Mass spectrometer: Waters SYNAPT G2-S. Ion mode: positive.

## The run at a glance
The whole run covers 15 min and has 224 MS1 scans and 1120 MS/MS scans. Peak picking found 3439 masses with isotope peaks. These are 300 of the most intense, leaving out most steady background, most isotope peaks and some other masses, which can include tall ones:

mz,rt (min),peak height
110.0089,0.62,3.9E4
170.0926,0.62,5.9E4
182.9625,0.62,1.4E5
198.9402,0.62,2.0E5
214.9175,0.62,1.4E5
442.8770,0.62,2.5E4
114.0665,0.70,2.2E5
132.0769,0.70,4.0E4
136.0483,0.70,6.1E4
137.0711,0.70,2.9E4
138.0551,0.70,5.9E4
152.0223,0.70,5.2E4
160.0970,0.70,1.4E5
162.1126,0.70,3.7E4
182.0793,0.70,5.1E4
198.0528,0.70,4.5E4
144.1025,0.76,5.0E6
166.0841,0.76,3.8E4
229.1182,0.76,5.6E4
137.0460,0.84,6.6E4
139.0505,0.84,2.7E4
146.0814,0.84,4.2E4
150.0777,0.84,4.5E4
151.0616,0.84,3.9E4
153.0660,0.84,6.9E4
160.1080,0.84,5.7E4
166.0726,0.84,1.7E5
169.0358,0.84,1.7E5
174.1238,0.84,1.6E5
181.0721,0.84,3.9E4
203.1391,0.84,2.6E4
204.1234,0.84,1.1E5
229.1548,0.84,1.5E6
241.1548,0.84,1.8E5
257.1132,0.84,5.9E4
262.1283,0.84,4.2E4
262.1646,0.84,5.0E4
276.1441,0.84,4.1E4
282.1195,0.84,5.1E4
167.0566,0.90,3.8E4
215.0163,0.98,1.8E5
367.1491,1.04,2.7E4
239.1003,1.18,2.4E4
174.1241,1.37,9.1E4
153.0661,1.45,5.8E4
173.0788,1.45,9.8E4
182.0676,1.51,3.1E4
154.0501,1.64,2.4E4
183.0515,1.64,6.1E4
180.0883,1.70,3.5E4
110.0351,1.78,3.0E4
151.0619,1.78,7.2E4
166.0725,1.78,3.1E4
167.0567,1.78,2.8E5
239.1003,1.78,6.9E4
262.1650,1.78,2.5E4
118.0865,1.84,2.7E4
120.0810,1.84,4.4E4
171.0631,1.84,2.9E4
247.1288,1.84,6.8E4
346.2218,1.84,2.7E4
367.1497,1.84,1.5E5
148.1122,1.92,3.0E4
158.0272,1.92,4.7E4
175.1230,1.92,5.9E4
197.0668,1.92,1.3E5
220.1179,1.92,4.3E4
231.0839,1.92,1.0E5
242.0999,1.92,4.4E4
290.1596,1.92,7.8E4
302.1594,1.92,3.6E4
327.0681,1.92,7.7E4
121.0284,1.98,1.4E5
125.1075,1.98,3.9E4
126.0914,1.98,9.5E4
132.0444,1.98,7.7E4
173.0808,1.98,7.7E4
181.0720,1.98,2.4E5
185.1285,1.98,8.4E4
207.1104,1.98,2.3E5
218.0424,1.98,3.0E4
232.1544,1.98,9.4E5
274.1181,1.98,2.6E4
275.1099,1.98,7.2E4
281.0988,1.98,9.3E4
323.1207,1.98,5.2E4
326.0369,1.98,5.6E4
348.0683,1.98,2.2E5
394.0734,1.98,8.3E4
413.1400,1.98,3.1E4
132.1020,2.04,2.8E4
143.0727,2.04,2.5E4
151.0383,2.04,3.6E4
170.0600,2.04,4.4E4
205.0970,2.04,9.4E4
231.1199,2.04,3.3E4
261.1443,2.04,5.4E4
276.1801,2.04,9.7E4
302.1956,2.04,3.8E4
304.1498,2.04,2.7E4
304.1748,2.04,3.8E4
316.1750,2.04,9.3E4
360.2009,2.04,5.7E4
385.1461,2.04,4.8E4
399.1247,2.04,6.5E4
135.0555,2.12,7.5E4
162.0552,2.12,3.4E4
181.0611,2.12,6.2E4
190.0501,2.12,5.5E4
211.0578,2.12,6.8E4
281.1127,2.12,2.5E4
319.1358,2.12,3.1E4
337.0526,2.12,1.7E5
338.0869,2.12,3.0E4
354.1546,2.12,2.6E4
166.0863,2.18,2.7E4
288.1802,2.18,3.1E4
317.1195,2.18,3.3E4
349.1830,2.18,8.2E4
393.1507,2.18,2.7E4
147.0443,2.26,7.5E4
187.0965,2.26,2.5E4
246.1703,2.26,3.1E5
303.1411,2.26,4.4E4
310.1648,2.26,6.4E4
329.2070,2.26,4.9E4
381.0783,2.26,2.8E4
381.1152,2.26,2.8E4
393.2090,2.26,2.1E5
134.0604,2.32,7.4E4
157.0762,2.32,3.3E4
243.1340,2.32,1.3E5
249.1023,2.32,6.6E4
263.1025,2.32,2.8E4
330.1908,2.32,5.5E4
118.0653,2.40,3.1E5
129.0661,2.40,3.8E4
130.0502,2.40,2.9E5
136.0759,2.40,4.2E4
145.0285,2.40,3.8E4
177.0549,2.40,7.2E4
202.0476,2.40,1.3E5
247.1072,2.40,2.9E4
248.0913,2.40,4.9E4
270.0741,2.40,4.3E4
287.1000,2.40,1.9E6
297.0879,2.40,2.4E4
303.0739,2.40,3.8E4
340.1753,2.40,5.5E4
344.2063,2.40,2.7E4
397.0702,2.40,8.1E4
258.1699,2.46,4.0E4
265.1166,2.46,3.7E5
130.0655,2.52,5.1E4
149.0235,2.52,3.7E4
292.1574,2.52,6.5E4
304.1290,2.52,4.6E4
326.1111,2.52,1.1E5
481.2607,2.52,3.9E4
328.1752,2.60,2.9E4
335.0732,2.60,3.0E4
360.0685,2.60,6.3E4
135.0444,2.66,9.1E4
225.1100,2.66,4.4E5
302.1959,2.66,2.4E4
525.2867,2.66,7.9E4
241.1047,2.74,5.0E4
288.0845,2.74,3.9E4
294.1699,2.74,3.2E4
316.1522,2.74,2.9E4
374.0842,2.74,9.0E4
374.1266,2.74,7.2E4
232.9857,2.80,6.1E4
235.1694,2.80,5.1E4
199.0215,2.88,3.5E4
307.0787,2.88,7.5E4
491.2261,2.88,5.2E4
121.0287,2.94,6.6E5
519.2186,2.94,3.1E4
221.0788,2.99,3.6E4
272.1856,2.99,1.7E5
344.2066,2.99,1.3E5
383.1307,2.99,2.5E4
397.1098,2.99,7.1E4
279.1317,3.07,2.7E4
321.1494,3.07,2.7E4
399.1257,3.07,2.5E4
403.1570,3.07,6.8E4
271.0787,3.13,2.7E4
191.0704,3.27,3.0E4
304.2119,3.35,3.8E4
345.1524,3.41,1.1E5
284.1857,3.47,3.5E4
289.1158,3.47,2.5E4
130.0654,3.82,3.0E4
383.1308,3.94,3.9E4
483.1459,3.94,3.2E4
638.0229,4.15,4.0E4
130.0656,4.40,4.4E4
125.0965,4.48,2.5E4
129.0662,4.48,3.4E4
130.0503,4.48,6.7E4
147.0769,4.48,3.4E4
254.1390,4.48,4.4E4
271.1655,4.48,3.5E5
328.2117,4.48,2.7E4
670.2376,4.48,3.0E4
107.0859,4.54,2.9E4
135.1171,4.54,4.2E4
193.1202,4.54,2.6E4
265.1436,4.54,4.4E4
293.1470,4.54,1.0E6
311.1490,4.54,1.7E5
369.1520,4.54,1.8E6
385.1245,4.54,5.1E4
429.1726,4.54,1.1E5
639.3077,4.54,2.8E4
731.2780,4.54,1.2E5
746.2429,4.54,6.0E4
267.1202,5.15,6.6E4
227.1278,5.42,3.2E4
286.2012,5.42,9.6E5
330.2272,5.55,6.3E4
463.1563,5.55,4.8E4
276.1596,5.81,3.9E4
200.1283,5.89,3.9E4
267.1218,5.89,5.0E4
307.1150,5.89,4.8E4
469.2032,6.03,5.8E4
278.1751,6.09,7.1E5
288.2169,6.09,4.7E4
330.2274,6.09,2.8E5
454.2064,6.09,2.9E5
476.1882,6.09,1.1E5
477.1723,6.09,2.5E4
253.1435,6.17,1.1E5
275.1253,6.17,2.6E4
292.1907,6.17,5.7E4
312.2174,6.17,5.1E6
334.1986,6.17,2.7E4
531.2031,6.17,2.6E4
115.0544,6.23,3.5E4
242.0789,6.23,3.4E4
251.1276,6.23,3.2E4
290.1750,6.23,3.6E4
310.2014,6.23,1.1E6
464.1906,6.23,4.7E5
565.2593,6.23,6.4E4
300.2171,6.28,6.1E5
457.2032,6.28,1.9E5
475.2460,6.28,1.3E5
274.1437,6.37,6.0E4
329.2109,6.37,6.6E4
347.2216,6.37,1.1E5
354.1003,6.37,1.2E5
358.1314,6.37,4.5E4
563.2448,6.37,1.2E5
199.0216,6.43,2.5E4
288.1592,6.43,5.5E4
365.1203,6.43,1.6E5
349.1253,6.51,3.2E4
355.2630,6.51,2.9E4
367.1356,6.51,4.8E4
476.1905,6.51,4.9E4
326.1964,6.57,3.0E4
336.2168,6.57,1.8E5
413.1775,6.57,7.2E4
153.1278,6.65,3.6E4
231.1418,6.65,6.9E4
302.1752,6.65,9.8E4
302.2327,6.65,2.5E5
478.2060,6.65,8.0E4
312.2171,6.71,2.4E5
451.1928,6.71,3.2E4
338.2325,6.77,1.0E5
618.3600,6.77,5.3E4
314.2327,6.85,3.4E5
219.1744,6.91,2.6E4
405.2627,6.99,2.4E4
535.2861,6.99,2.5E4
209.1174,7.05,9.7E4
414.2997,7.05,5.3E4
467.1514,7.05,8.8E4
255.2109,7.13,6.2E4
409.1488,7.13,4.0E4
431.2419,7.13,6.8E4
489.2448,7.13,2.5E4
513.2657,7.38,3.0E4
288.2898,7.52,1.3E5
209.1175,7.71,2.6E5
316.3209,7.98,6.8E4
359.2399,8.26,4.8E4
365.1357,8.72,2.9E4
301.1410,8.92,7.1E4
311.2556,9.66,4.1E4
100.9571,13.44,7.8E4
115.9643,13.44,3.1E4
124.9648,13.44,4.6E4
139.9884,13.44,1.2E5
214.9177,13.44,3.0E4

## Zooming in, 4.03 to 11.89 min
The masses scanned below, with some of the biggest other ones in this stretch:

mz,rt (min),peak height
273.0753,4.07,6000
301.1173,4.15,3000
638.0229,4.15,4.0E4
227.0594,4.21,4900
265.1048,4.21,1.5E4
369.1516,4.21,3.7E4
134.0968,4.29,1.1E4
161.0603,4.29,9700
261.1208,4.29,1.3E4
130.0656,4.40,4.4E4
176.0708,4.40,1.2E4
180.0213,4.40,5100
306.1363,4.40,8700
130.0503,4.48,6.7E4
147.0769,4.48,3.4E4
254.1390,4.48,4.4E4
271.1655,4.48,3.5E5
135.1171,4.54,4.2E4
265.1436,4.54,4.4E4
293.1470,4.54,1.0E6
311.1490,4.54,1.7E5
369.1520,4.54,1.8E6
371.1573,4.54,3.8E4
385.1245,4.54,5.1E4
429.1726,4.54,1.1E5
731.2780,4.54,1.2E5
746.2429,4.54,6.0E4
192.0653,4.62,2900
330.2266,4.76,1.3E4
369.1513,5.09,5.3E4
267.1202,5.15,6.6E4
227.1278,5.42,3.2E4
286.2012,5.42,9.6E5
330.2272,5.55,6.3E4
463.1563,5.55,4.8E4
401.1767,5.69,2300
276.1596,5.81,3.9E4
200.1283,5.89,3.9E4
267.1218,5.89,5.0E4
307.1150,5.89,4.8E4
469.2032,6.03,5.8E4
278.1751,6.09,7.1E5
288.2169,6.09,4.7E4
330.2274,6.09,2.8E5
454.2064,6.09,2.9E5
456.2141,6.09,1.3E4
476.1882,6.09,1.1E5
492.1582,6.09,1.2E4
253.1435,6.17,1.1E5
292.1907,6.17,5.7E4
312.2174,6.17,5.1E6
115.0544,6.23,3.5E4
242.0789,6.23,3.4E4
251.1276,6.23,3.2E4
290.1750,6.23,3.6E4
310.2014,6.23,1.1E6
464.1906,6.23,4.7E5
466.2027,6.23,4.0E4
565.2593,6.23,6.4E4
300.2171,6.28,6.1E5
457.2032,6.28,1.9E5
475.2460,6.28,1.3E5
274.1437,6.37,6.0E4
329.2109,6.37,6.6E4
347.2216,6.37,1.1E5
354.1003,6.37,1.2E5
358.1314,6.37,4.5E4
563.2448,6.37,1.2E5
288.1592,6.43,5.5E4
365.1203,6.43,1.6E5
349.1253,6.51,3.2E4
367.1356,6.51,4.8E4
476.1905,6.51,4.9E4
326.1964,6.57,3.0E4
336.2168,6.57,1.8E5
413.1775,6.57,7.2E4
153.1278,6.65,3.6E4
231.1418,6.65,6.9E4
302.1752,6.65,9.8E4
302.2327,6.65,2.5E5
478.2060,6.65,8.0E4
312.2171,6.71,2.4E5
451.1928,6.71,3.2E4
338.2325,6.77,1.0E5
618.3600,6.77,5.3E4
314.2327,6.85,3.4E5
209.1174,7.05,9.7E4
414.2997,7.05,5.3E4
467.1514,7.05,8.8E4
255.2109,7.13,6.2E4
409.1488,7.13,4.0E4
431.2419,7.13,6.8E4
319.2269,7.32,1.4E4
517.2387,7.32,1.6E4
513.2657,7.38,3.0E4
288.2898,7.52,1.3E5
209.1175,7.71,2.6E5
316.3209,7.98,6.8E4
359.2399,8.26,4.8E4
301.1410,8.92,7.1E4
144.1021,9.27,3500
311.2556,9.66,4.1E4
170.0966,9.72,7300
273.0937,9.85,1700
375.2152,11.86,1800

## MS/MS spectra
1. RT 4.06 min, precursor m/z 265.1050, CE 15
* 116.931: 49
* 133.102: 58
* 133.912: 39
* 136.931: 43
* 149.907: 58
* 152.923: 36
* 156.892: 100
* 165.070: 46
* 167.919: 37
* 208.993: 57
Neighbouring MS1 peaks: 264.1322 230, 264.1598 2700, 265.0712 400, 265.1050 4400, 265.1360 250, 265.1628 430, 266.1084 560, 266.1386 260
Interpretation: Best ion formula, uncertain: C14H17O5+. Another ion of the same compound would help confirm this. Some main peaks are unassigned, so the spectrum may be mixed.

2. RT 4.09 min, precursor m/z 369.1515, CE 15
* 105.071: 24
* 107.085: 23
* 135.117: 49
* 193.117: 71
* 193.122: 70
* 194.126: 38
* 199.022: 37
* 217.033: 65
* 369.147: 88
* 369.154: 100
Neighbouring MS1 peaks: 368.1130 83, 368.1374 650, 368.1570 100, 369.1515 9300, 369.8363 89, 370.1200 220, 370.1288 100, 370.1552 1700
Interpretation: Best ion formula, uncertain: C16H26NaO8+.
Peak formulas, by exact mass:
105.071 C8H9+
107.085 C8H11+
135.117 C10H15+
193.122 C12H17O2+
199.022 C6H8NaO6+
369.154 precursor

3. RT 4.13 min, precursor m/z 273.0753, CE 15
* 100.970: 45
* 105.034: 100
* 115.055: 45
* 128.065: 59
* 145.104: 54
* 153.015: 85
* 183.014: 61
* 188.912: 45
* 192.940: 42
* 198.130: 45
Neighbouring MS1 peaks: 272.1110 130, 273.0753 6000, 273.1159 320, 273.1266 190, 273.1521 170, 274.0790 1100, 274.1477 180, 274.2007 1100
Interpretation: Best ion formula, uncertain: C15H13O5+. Some main peaks are unassigned, so the spectrum may be mixed.

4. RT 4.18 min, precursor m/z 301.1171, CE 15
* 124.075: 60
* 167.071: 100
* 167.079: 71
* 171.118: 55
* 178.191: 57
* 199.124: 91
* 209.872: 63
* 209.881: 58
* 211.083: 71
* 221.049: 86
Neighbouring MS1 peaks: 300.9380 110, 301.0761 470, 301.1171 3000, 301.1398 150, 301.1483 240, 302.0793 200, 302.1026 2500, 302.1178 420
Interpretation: Best ion formula, uncertain: C16H17N2O4+. A better scan would help confirm this. Some main peaks are unassigned, so the spectrum may be mixed.

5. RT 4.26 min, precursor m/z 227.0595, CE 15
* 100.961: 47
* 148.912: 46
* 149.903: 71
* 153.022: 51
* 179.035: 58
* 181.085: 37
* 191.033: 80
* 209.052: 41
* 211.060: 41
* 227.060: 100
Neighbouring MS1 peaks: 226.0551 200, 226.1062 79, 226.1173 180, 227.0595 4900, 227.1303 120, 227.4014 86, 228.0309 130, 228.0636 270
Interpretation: Best ion formula, uncertain: C8H11N4O2S+. A better scan would help confirm this. Some main peaks are unassigned, so the spectrum may be mixed.

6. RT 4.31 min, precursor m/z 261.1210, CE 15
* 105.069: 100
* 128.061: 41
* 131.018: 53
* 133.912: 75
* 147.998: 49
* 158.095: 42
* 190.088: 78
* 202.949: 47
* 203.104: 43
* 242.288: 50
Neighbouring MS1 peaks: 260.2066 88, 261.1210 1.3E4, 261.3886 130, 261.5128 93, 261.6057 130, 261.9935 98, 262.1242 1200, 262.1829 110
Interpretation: Ion formula C12H18N2NaO3+; adduct and structure open. Another ion of the same compound would help confirm this. Some main peaks are unassigned, so the spectrum may be mixed.

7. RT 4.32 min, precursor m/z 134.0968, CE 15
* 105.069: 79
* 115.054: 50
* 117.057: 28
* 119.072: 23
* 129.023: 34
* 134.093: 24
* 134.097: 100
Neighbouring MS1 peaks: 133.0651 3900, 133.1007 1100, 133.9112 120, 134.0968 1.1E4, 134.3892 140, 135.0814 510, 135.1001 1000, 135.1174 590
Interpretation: Best ion formula, uncertain: C9H12N+. A better scan would help confirm this.

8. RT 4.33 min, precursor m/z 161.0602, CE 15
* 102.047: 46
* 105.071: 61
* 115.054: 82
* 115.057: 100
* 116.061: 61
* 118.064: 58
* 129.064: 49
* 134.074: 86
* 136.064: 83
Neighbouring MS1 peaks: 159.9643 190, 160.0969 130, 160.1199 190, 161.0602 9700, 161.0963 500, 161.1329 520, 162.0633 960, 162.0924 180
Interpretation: Best ion formula, uncertain: C10H9O2+.

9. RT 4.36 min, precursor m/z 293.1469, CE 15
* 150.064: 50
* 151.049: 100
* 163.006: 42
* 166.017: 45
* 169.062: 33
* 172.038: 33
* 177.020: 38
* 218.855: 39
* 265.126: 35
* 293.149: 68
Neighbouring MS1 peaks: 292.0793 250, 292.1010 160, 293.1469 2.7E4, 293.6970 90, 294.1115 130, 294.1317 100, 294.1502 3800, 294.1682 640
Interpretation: Ion formula C13H22N2NaO4+; adduct and structure open. A better scan would help confirm this. Some main peaks are unassigned, so the spectrum may be mixed.

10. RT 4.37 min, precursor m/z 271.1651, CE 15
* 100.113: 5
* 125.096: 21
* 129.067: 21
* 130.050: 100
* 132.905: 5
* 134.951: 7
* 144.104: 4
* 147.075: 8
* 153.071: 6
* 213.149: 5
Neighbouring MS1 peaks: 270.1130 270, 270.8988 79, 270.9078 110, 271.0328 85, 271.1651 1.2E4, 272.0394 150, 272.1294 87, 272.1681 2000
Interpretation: A weak lead: FA 8:1 amide of glutamine, C13H22N2O4, [M+H]+.
Peak formulas, by exact mass:
100.113 C6H14N+
125.096 C8H13O+
129.067 C5H9N2O2+
130.050 C5H8NO3+
153.071 C12H9+
213.149 C12H21O3+ (loss of CH2N2O)

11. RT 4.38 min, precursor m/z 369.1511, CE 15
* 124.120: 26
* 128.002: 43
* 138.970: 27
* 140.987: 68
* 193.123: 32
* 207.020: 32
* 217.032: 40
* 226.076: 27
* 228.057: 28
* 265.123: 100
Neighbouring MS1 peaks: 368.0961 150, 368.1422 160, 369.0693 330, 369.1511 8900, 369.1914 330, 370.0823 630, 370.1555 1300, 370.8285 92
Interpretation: Best ion formula, uncertain: C16H26NaO8+. A better scan would help confirm this. Some main peaks are unassigned, so the spectrum may be mixed.

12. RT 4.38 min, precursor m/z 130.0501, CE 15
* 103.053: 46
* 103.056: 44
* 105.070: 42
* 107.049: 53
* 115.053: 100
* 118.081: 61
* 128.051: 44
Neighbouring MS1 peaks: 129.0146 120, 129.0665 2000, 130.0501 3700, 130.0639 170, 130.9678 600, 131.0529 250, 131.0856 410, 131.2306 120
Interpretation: Comes out with scan 10, whose fragments include this mass, so it may be a piece broken off in the ion source. Without that clue: Ion formula C5H8NO3+; adduct and structure open. Possibly formed in the source. Some main peaks are unassigned, so the spectrum may be mixed.

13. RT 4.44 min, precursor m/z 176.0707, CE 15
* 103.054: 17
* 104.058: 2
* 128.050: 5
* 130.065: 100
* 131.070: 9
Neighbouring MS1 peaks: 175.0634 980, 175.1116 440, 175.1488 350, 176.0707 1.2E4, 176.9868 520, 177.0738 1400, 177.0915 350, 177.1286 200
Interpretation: [M+H]+ of C10H9NO2; best candidate, uncertain: Indole-3-acetic acid, O=C(O)Cc1c[nH]c2ccccc12.
Possible structures for C10H9NO2 [M+H]+ (probability):
0.56 Indole-3-acetic acid, O=C(O)Cc1c[nH]c2ccccc12
0.44 not listed
Peak formulas, by exact mass:
103.054 C8H7+ (loss of C2H3NO2)
128.050 C9H6N+ (loss of CH4O2)
130.065 C9H8N+ (loss of CH2O2)

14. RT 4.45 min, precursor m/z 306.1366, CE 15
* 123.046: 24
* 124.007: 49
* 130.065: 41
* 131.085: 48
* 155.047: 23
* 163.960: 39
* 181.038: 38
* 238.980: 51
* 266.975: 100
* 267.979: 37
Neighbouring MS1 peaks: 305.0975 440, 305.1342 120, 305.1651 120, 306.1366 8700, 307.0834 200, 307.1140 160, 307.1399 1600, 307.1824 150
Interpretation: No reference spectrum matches. No confident formula. Fragments with one fitting formula: 130.065 C9H8N+. Commonly read as 130.065 (indole methylene), though other structures fit.

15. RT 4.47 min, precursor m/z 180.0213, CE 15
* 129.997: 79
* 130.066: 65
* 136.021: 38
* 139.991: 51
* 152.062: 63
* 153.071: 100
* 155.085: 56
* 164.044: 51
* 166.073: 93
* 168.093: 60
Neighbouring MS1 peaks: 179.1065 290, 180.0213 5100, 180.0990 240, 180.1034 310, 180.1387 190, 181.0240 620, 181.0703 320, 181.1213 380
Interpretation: Best ion formula, uncertain: C9H7ClNO+. A better scan would help confirm this. Some main peaks are unassigned, so the spectrum may be mixed.

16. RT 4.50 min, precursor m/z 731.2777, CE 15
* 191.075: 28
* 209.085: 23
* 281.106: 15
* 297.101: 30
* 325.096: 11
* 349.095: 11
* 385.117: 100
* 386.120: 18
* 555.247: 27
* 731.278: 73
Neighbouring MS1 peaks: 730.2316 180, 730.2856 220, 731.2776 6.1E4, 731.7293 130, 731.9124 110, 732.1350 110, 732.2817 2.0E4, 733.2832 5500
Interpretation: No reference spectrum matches. Candidate ion formulas, none certain: C39H43N2O12+ 0.45. Neutral losses: C6H8O6 to 555.247.

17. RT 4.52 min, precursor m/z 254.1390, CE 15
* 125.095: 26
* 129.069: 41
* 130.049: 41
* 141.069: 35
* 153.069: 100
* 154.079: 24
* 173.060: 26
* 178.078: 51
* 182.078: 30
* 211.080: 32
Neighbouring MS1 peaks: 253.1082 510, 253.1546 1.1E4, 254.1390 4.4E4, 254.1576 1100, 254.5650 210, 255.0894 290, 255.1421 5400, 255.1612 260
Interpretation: Ion formula C13H20NO4+; adduct and structure open. Another ion of the same compound would help confirm this. Some main peaks are unassigned, so the spectrum may be mixed.

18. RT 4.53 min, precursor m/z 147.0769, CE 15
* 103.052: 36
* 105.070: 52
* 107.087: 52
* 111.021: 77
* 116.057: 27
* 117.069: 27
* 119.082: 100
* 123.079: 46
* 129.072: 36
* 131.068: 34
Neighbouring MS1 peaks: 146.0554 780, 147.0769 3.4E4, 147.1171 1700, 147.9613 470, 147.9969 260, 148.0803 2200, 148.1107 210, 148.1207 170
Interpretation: Best ion formula, uncertain: C5H11N2O3+. A better scan would help confirm this. Some main peaks are unassigned, so the spectrum may be mixed.

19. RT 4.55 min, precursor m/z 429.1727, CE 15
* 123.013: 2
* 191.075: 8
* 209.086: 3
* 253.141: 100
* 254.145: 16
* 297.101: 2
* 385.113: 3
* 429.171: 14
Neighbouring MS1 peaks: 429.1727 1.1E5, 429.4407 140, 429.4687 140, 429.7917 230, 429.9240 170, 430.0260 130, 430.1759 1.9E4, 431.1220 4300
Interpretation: Ion formula C18H30NaO10+; adduct and structure open. A better scan would help confirm this.
Peak formulas, by exact mass:
253.141 C12H22NaO4+
429.171 precursor

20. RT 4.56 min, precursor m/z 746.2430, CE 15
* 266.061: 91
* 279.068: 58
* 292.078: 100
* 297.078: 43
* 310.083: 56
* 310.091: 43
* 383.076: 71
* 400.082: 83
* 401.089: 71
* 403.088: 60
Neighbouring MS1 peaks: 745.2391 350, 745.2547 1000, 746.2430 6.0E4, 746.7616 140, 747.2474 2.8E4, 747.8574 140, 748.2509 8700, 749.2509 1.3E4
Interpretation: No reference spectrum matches. No confident formula.

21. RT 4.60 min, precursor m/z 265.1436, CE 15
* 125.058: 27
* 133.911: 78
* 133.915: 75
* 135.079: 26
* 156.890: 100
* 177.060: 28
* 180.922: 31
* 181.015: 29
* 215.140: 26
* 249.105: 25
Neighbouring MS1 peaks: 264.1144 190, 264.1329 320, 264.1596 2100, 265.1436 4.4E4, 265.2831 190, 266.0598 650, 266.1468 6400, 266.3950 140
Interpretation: Best ion formula, uncertain: C15H21O4+. A better scan would help confirm this. Some main peaks are unassigned, so the spectrum may be mixed.

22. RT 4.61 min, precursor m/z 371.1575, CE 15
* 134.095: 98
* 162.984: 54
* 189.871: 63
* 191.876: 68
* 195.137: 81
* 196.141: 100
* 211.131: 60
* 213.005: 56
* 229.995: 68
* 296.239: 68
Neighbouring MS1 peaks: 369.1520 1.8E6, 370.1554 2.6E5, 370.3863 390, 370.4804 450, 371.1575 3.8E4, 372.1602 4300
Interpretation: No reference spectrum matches. No confident formula.

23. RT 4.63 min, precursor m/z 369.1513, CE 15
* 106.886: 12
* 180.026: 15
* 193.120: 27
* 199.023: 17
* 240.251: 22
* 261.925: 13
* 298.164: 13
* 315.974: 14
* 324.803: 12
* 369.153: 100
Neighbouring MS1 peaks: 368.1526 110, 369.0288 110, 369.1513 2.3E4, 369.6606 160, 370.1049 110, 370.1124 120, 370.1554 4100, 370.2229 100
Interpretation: Best ion formula, uncertain: C16H26NaO8+. A better scan would help confirm this.

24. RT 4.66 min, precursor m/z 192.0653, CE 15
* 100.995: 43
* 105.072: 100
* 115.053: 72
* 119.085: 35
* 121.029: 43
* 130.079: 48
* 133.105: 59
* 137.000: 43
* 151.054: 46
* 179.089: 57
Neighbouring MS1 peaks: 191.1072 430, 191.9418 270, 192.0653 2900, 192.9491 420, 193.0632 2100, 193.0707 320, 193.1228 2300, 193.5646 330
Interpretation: Ion formula C10H10NO3+; adduct and structure open. A better scan would help confirm this. Some main peaks are unassigned, so the spectrum may be mixed.

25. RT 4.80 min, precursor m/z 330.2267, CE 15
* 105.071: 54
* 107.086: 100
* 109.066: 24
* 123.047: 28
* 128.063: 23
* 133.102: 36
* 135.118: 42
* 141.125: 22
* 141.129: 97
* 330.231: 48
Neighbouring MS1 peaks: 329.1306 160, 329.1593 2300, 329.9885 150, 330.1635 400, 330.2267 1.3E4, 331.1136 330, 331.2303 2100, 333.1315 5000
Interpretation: Best ion formula, uncertain: C17H32NO5+. A better scan would help confirm this.
Peak formulas, by exact mass:
105.071 C8H9+
107.086 C8H11+
109.066 C7H9O+
133.102 C10H13+
141.129 C9H17O+
330.231 precursor

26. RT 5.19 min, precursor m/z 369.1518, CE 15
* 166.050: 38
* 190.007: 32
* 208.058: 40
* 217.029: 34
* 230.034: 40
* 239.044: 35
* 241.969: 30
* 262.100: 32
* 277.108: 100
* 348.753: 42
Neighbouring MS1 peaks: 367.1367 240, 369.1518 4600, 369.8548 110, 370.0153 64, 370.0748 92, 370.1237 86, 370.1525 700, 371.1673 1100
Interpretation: Best ion formula, uncertain: C16H26NaO8+. A better scan would help confirm this. Some main peaks are unassigned, so the spectrum may be mixed.

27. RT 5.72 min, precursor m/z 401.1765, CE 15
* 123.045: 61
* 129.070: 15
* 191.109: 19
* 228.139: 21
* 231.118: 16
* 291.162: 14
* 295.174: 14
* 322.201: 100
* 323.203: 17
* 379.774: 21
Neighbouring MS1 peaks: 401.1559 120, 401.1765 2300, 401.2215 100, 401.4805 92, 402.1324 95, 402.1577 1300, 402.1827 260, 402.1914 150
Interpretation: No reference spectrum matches. No confident formula. Fragments with one fitting formula: 129.070 C10H9+, 123.045 C7H7O2+.

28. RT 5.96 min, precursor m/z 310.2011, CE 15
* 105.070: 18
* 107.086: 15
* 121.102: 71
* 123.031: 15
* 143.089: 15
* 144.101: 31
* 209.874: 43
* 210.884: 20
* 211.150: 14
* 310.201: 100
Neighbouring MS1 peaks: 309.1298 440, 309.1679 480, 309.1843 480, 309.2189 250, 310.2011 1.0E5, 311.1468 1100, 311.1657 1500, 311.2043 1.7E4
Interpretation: Best ion formula, uncertain: C17H28NO4+.

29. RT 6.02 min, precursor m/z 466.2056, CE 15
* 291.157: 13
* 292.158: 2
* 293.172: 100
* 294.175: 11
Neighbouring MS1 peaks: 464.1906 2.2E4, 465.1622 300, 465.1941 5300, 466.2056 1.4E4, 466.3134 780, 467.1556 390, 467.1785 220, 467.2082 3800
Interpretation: Best ion formula, uncertain: C21H33NNaO9+. Another ion of the same compound would help confirm this.
Peak formulas, by exact mass:
293.172 C15H26NaO4+

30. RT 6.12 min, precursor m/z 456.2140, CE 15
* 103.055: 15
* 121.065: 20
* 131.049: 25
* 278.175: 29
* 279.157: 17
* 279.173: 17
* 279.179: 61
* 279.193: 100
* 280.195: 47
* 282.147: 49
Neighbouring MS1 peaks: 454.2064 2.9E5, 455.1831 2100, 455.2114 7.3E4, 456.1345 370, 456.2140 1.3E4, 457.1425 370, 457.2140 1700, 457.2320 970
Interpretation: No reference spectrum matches. Candidate ion formulas, none certain: C24H30N3O6+ 0.10. Fragments with one fitting formula: 103.055 C8H7+.

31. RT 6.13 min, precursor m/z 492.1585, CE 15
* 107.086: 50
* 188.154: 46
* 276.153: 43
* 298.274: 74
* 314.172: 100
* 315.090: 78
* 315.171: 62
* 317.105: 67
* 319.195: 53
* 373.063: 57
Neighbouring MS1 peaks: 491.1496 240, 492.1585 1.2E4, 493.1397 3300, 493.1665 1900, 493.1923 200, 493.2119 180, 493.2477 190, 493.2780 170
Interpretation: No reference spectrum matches. No confident formula. Fragments with one fitting formula: 107.086 C8H11+.

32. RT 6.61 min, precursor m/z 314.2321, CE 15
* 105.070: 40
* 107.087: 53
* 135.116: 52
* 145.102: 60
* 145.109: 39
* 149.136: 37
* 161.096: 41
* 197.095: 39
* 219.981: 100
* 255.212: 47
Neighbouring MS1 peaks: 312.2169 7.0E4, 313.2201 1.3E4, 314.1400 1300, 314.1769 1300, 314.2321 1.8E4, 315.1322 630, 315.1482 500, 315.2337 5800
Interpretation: Ion formula C17H32NO4+; adduct and structure open. A better scan would help confirm this. Some main peaks are unassigned, so the spectrum may be mixed.

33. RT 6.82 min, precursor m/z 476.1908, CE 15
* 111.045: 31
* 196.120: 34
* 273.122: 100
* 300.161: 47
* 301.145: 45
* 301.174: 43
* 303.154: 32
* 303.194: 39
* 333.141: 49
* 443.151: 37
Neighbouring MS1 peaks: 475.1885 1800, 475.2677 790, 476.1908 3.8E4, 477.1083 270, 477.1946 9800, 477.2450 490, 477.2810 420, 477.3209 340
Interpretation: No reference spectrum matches. No confident formula. Neutral losses: C6H8O6 to 300.161.

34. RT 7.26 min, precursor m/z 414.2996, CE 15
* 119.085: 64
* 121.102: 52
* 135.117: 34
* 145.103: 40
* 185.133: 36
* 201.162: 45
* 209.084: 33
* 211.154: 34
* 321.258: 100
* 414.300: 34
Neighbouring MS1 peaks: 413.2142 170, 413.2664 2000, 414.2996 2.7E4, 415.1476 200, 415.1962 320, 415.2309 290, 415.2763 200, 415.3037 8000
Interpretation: Best ion formula, uncertain: C26H40NO3+.

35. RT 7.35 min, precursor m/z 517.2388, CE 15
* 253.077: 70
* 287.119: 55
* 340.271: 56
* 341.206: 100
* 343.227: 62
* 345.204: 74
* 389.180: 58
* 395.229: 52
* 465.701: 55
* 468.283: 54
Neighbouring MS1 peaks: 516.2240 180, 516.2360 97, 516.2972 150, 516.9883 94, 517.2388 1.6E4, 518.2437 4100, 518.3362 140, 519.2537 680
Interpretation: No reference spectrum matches. No confident formula. Neutral losses: C6H8O6 to 341.206.

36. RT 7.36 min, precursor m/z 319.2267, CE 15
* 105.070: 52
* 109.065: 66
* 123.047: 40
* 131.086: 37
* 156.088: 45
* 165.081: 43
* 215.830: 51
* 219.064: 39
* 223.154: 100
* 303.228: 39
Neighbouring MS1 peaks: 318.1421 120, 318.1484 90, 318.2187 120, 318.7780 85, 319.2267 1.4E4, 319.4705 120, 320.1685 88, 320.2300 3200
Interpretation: Best ion formula, uncertain: C20H31O3+. Some main peaks are unassigned, so the spectrum may be mixed.

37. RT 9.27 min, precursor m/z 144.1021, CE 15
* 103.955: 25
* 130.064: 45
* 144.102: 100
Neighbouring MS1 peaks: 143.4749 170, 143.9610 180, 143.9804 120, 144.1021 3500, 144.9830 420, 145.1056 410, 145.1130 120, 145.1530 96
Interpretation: Ion formula C7H14NO2+; adduct and structure open. A better scan would help confirm this.

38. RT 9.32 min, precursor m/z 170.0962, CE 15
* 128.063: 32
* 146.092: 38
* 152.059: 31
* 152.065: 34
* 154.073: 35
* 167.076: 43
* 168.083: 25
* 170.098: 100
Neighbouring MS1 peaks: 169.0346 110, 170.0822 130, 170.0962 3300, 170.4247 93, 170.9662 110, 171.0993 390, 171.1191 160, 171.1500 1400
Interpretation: Best ion formula, uncertain: C12H12N+. Some main peaks are unassigned, so the spectrum may be mixed.

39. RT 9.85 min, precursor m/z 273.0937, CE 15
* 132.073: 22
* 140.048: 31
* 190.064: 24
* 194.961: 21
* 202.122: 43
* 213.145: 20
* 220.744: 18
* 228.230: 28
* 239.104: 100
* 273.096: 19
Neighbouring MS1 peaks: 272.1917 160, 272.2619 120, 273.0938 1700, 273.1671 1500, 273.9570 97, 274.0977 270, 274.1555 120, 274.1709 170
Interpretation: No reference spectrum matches. No confident formula. The spectrum may be mixed.

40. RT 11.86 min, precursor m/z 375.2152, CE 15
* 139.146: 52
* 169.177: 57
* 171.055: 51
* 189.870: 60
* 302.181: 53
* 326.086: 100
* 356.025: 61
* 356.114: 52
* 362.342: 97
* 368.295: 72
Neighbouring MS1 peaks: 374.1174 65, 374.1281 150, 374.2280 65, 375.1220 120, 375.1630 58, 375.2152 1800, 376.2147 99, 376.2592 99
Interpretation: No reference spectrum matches. No confident formula.

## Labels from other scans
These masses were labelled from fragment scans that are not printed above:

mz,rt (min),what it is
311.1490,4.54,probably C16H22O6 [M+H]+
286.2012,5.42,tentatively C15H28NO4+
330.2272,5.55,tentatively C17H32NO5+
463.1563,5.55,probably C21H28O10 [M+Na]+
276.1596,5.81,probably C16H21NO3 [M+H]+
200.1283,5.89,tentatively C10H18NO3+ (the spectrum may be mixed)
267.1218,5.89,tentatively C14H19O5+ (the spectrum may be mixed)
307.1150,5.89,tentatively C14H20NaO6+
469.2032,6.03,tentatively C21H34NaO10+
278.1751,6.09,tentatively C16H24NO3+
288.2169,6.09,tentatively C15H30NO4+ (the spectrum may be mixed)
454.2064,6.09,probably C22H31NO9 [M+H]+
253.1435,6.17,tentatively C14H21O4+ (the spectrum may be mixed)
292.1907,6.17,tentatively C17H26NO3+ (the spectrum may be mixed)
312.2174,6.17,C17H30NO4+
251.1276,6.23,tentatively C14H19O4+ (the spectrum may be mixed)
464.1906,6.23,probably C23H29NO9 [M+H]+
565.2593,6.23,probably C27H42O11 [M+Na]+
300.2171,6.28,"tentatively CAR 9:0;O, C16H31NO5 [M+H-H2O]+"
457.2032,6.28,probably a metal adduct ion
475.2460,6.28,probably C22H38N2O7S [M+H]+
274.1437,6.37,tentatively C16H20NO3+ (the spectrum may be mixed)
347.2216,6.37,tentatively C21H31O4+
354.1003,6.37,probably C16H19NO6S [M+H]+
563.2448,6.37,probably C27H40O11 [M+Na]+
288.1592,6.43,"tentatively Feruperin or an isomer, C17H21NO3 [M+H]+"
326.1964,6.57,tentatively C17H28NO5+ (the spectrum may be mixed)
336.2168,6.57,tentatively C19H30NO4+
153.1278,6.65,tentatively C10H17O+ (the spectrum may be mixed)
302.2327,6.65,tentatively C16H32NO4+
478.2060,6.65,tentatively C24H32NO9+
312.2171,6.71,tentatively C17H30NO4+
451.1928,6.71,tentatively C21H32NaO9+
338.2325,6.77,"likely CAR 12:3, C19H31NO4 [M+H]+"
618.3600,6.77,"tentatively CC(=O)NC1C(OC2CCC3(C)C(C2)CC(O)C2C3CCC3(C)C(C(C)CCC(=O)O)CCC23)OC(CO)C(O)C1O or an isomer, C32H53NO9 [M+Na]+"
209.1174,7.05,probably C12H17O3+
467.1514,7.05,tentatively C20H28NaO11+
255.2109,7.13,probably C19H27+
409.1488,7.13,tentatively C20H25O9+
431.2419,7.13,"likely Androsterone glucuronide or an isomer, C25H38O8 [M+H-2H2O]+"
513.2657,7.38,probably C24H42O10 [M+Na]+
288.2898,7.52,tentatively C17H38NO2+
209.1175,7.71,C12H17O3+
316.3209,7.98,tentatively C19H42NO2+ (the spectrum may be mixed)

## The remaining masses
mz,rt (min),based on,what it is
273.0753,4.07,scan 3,tentatively C15H13O5+ (the spectrum may be mixed)
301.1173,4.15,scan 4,tentatively C16H17N2O4+ (the spectrum may be mixed)
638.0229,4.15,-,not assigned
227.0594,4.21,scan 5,tentatively C8H11N4O2S+ (the spectrum may be mixed)
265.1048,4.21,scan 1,tentatively C14H17O5+ (the spectrum may be mixed)
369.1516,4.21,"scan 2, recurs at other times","tentatively C16H26NaO8+ (perhaps background, or a peak's tail)"
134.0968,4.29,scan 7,tentatively C9H12N+
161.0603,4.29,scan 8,tentatively C10H9O2+
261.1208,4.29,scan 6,probably C12H18N2NaO3+ (the spectrum may be mixed)
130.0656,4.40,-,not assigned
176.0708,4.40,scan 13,"tentatively Indole-3-acetic acid, C10H9NO2 [M+H]+"
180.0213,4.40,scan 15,tentatively C9H7ClNO+ (the spectrum may be mixed)
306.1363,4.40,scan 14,not assigned
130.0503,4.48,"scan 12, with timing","C5H8NO3+, probably an in-source fragment of the molecule that gives 271.1655 (tentatively FA 8:1 amide of glutamine)"
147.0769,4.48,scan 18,tentatively C5H11N2O3+ (the spectrum may be mixed)
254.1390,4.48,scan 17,probably C13H20NO4+ (the spectrum may be mixed)
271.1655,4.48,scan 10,"tentatively FA 8:1 amide of glutamine, C13H22N2O4 [M+H]+"
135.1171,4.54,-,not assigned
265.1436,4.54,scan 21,tentatively C15H21O4+ (the spectrum may be mixed)
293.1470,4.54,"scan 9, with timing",probably [M+Na]+ of the molecule that gives 271.1655 (tentatively FA 8:1 amide of glutamine)
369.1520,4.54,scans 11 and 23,tentatively C16H26NaO8+ (the spectrum may be mixed)
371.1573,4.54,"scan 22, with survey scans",probably an isotope peak of 369.1520
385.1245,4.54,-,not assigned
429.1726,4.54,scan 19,probably C18H30NaO10+
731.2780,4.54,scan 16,not assigned
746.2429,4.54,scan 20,not assigned
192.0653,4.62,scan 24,probably C10H10NO3+ (the spectrum may be mixed)
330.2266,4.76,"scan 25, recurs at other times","tentatively C17H32NO5+ (perhaps background, or a peak's tail)"
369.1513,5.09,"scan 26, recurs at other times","tentatively C16H26NaO8+ (the spectrum may be mixed) (perhaps background, or a peak's tail)"
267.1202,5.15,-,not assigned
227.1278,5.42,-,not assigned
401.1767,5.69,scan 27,not assigned
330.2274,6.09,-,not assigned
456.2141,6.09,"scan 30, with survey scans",probably an isotope peak of 454.2064
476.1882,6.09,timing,probably [M+Na]+ of the molecule that gives 454.2064 (C22H31NO9)
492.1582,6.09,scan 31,not assigned
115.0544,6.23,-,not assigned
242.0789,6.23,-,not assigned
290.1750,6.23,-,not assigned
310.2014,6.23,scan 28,tentatively C17H28NO4+
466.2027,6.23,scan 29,tentatively C21H33NNaO9+
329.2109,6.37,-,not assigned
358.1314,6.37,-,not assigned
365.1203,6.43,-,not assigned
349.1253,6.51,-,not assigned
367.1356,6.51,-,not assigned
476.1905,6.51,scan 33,not assigned
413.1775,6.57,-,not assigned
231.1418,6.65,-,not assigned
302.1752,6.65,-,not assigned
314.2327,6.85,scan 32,probably C17H32NO4+ (the spectrum may be mixed)
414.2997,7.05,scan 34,tentatively C26H40NO3+
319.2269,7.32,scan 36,tentatively C20H31O3+ (the spectrum may be mixed)
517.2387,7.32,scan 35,not assigned
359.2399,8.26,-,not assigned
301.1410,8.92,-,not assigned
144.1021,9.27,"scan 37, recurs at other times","probably C7H14NO2+ (perhaps background, or a peak's tail)"
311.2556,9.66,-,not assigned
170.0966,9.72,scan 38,tentatively C12H12N+ (the spectrum may be mixed)
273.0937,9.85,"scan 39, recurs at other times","not assigned (perhaps background, or a peak's tail)"
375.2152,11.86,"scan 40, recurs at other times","not assigned (perhaps background, or a peak's tail)"

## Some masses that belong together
- At 4.48 min, 3 masses probably come from one molecule, tentatively FA 8:1 amide of glutamine (C13H22N2O4): 271.1655 [M+H]+, 293.1470 [M+Na]+ and 130.0503 fragment.
- At 6.09 min, 2 masses probably come from one molecule, C22H31NO9: 454.2064 [M+H]+ and 476.1882 [M+Na]+.